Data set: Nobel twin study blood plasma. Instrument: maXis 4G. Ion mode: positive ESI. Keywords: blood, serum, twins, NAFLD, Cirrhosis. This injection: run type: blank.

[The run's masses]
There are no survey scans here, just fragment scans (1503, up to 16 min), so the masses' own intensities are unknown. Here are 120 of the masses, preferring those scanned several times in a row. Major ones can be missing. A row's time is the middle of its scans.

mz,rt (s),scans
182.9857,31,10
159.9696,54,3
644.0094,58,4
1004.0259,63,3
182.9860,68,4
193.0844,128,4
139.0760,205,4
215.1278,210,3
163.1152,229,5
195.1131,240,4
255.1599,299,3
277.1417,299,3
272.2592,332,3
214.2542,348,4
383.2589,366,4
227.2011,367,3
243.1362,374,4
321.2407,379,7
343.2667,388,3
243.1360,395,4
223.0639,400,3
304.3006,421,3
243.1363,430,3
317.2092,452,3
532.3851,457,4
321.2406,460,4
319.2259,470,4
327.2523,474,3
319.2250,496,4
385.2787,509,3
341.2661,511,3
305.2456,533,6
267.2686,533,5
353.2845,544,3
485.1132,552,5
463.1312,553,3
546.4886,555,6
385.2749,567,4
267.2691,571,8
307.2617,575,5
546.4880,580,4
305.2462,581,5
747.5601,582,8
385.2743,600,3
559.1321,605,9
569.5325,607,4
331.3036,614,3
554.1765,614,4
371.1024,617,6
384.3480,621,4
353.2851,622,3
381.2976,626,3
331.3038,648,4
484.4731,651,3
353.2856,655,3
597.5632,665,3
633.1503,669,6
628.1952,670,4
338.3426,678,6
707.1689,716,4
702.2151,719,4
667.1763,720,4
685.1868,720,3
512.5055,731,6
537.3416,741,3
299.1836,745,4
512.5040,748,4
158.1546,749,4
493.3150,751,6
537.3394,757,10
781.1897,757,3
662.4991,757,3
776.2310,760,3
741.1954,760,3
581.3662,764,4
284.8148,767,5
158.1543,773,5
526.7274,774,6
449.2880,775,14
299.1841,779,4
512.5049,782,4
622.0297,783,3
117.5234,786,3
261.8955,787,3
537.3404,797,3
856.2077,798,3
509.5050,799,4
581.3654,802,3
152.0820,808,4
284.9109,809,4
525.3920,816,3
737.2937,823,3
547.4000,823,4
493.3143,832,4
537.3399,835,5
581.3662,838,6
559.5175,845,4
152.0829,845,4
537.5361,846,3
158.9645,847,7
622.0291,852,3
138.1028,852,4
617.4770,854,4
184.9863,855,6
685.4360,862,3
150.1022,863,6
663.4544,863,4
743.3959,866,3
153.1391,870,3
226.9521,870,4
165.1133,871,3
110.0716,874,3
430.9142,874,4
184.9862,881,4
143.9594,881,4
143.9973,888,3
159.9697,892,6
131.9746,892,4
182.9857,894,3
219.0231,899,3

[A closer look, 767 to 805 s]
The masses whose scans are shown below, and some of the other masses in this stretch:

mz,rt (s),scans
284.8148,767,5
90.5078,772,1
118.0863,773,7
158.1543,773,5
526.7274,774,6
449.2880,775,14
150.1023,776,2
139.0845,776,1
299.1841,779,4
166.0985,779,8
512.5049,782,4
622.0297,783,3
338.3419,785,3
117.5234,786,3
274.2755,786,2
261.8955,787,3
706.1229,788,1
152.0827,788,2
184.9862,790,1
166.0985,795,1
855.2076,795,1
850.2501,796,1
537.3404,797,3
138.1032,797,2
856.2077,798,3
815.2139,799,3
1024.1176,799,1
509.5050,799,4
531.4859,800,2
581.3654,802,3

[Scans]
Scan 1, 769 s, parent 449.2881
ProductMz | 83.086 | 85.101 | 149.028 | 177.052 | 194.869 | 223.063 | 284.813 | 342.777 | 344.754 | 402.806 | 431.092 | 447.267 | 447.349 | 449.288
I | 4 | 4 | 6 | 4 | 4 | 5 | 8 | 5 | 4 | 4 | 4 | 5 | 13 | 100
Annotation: Low-mass fragments fit 85.101 C6H13+, 83.086 C6H11+. Formula: undetermined. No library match.

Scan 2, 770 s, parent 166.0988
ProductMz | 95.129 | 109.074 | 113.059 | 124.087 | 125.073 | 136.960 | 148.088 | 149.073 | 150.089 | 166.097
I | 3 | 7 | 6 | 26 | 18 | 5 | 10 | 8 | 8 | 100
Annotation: Mass differences fit NH3 to 149.073, H2O to 148.088, C2H2O to 124.087. Formula: undetermined. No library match.

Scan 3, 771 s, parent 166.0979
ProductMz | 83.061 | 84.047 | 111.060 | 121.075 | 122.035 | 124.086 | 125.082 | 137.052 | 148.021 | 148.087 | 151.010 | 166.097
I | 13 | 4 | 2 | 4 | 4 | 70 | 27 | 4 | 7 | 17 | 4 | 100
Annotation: Likely formula C8H11N3O ([M+H]+, ion C8H12N3O+). Estimated probability 0.86.
Peaks:
  83.061 = C4H7N2+ (C4H5NO lost)
  121.075 = C7H9N2+ (CH3NO lost)
  122.035 = C5H4N3O+ (C3H8 lost)
  124.086 = C6H10N3+ (C2H2O lost)
  148.087 = C8H10N3+ (H2O lost)
  166.097 = C8H12N3O+ (precursor)
Ranked candidates for C8H11N3O [M+H]+:
  N-(2,5-dimethylpyrimidin-4-yl)acetamide, CC(=O)Nc1nc(C)ncc1C (in silico) 0.09
  CC(=O)Nc1cnc(C)nc1C (in silico) 0.04
  CC(=O)Nc1nc(C)cnc1C (in silico) 0.04
  not listed 0.83

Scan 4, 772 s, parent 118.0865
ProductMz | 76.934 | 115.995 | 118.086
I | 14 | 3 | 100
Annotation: Tentative composition C5H12NO2+. This scan alone may not settle the call.

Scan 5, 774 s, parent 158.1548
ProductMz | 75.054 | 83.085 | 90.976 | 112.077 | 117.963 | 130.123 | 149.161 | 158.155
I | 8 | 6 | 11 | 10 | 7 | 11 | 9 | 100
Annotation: Tentative composition C9H20NO+. This scan alone may not settle the call.

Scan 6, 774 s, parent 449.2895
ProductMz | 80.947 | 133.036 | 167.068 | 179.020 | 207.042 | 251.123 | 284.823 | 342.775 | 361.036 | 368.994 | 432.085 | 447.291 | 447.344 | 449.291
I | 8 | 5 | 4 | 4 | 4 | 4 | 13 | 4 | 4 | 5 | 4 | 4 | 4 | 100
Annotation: Formula: undetermined. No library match.

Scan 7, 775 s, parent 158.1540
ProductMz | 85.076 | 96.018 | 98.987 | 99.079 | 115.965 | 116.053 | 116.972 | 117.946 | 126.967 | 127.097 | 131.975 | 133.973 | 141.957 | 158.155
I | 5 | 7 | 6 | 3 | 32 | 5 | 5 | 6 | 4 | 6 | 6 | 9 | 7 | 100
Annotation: Tentative composition C9H20NO+.

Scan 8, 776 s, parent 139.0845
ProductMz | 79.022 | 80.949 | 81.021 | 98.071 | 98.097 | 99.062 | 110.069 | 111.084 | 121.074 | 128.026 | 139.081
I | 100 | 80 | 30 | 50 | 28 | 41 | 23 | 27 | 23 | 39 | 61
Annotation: Mass differences fit H2O to 121.074. Low-mass fragments fit 98.071 C4H8N3+. Formula: undetermined. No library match.

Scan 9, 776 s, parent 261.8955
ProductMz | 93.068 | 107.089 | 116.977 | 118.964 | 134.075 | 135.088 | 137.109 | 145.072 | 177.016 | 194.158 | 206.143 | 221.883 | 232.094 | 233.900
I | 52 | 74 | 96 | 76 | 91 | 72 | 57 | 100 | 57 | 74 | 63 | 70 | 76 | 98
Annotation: Tentative composition C4H2BrNNaO6+. This scan alone may not settle the call.

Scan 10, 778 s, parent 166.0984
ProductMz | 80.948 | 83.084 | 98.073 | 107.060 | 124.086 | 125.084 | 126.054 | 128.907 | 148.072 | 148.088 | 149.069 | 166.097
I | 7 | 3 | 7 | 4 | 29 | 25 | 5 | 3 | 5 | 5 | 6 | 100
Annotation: Likely formula C8H11N3O ([M+H]+, ion C8H12N3O+). This scan alone may not settle the call. Estimated probability 0.76.
Peaks:
  107.060 = C6H7N2+ (C2H5NO lost)
  124.086 = C6H10N3+ (C2H2O lost)
  148.088 = C8H10N3+ (H2O lost)
  166.097 = C8H12N3O+ (precursor)
Ranked candidates for C8H11N3O [M+H]+:
  N-(2,5-dimethylpyrimidin-4-yl)acetamide, CC(=O)Nc1nc(C)ncc1C (in silico) 0.07
  CC(=O)Nc1cnc(C)nc1C (in silico) 0.03
  CC(=O)Nc1nc(C)cnc1C (in silico) 0.03
  not listed 0.87

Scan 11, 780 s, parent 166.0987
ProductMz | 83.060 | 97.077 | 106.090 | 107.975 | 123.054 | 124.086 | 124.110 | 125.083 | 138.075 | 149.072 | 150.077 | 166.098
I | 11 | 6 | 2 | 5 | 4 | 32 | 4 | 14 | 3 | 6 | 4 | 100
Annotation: Mass differences fit NH3 to 149.072. Low-mass fragments fit 124.086 C6H10N3+, 97.077 C5H9N2+, 83.060 C4H7N2+. Formula: undetermined. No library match.

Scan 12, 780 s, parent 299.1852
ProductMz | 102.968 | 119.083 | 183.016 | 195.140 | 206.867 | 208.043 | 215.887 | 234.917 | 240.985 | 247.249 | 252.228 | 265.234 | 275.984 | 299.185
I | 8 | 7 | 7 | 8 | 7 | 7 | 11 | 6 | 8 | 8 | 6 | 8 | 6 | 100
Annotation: Tentative composition C16H27O5+.

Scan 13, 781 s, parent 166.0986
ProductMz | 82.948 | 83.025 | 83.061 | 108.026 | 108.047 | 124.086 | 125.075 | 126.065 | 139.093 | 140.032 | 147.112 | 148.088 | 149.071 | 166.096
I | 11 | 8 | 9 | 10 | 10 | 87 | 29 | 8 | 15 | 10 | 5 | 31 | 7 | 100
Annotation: Mass differences fit H2O to 148.088. Low-mass fragments fit 124.086 C6H10N3+, 83.061 C4H7N2+. Formula: undetermined. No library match.

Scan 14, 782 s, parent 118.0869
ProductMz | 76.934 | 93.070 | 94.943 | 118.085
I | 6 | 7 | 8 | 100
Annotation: Tentative composition C5H12NO2+. This scan alone may not settle the call.

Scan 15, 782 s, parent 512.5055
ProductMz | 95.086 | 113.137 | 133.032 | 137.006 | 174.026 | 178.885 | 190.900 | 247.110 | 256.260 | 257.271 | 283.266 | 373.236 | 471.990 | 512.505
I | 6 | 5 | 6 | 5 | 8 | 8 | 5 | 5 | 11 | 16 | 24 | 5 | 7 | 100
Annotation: Tentative composition C32H66NO3+. This scan alone may not settle the call.

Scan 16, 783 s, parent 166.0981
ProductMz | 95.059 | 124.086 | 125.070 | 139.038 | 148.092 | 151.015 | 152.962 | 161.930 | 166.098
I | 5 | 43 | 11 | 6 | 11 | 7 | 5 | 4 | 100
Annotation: Tentative composition C8H12N3O+.

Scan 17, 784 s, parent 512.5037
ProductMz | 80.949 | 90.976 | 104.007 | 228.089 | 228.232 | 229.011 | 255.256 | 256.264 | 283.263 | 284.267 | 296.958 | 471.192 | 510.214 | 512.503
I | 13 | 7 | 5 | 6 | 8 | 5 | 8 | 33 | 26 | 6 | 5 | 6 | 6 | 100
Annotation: Ion formula C32H66NO3+; adduct and structure open.

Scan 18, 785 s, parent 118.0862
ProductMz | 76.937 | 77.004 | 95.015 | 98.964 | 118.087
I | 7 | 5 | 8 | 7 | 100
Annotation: Tentative composition C5H12NO2+.

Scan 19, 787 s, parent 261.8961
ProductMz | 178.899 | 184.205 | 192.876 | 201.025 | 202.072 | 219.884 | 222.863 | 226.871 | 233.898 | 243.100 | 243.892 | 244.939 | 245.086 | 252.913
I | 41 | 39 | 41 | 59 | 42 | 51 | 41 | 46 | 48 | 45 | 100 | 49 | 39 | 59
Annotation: Reads as inorganic or metal-containing ion. Estimated probability 0.65.

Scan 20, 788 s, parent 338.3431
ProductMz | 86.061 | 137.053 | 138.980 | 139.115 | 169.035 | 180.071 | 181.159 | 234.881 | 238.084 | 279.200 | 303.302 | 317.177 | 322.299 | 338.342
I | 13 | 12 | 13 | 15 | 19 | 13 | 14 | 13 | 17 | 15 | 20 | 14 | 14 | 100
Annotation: Ion formula C22H44NO+; adduct and structure open. This scan alone may not settle the call.

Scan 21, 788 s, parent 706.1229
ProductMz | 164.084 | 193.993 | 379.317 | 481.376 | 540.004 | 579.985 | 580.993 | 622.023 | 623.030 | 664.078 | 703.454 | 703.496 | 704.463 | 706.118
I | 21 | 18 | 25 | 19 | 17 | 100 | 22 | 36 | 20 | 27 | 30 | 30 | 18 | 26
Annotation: Mass differences fit C3H6 to 664.078. Formula: undetermined. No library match.

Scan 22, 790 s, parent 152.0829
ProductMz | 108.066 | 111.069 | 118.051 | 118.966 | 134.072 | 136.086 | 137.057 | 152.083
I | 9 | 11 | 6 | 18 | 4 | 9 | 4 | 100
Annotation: Mass differences fit H2O to 134.072. Formula: undetermined. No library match.

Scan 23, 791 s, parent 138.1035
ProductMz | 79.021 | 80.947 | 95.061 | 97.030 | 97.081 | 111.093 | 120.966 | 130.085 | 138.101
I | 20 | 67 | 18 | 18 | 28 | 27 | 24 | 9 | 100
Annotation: Mass differences fit HCN to 111.093. Low-mass fragments fit 95.061 C5H7N2+. Formula: undetermined. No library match.

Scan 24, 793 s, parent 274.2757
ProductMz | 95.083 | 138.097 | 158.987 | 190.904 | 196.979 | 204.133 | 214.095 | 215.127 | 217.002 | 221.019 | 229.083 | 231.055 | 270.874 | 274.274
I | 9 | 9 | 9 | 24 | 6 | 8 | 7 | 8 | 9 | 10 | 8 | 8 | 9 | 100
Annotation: Tentative composition C16H36NO2+. This scan alone may not settle the call.

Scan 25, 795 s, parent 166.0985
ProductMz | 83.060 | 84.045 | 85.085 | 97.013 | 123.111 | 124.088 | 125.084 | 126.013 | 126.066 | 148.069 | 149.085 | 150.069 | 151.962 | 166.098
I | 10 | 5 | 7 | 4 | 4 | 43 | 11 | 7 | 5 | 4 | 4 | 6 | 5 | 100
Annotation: Ion formula C8H12N3O+; adduct and structure open. This scan alone may not settle the call.

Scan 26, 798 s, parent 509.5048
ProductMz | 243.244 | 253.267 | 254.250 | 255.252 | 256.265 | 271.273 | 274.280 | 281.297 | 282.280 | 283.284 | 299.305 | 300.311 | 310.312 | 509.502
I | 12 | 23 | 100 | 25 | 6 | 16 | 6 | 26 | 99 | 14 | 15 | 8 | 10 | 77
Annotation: Tentative composition C32H65N2O2+. This scan alone may not settle the call.

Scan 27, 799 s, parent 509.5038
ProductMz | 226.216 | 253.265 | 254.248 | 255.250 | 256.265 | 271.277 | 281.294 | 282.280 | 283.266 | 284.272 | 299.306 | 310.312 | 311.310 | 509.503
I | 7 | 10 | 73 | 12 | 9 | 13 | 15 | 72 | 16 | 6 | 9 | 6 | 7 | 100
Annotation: Likely formula C32H64N2O2 ([M+H]+, ion C32H65N2O2+). Estimated probability 0.91. Class: Fatty Acyls.
Peaks:
  226.216 = C14H28NO+
  254.248 = C16H32NO+
  281.294 = C18H37N2+
  282.280 = C18H36NO+
  299.306 = C18H39N2O+
  310.312 = C20H40NO+
  509.503 = C32H65N2O2+ (precursor)
Ranked candidates for C32H64N2O2 [M+H]+:
  N-[2-(tetradecanoylamino)ethyl]hexadecanamide, CCCCCCCCCCCCCCCC(=O)NCCNC(=O)CCCCCCCCCCCCC 0.50
  not listed 0.50

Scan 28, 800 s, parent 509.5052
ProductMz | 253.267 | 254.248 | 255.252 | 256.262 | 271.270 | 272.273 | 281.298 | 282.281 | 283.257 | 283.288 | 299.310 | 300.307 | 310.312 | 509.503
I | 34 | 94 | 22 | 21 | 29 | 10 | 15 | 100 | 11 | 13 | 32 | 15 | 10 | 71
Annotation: Ion formula C32H65N2O2+; adduct and structure open. This scan alone may not settle the call.

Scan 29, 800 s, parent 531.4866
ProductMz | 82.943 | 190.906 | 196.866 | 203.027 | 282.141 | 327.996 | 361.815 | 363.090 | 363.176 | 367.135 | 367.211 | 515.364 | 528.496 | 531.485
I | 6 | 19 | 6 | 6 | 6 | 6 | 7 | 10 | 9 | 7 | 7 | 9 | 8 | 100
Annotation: Elutes with scan 27, and the two masses fit one molecule, C32H64N2O2, as [M+H]+ there and [M+Na]+ here. So this ion is probably C32H64N2NaO2+.

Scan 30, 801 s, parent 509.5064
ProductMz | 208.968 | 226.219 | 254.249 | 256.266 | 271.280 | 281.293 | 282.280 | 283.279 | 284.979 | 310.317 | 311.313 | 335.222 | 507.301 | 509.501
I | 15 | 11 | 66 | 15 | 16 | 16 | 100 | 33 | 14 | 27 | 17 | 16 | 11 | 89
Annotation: Ion formula C32H65N2O2+; adduct and structure open. This scan alone may not settle the call.

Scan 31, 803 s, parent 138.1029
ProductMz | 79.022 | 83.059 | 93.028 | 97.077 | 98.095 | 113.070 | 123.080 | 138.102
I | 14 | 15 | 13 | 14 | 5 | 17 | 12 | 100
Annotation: Tentative composition C7H12N3+. May be an in-source fragment.

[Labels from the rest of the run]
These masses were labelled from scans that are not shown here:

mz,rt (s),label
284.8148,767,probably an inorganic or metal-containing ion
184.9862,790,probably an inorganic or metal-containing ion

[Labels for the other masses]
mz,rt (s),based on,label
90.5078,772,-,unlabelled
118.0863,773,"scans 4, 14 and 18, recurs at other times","tentatively C5H12NO2+ (perhaps background, or a peak's tail)"
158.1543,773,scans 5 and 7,tentatively C9H20NO+
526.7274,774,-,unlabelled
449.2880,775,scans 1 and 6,unlabelled
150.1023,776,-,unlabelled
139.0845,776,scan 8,unlabelled
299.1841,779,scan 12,tentatively C16H27O5+
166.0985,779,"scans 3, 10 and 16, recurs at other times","probably C8H11N3O [M+H]+ (perhaps background, or a peak's tail)"
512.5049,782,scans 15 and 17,tentatively C32H66NO3+
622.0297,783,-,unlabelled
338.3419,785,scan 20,probably C22H44NO+
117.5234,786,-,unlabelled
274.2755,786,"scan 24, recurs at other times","tentatively C16H36NO2+ (perhaps background, or a peak's tail)"
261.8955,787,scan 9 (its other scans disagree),tentatively C4H2BrNNaO6+
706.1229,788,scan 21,unlabelled
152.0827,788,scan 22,unlabelled
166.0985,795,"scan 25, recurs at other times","probably C8H12N3O+ (perhaps background, or a peak's tail)"
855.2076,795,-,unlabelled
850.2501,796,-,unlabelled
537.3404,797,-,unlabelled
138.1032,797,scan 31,tentatively C7H12N3+
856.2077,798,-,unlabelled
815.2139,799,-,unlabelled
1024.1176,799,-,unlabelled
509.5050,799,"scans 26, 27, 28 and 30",probably C32H64N2O2 [M+H]+
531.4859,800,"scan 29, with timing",probably [M+Na]+ of the molecule that gives 509.5050 (C32H64N2O2)
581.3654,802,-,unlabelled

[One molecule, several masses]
- At 799 s, 2 masses probably come from one molecule, C32H64N2O2: 509.5050 [M+H]+ and 531.4859 [M+Na]+.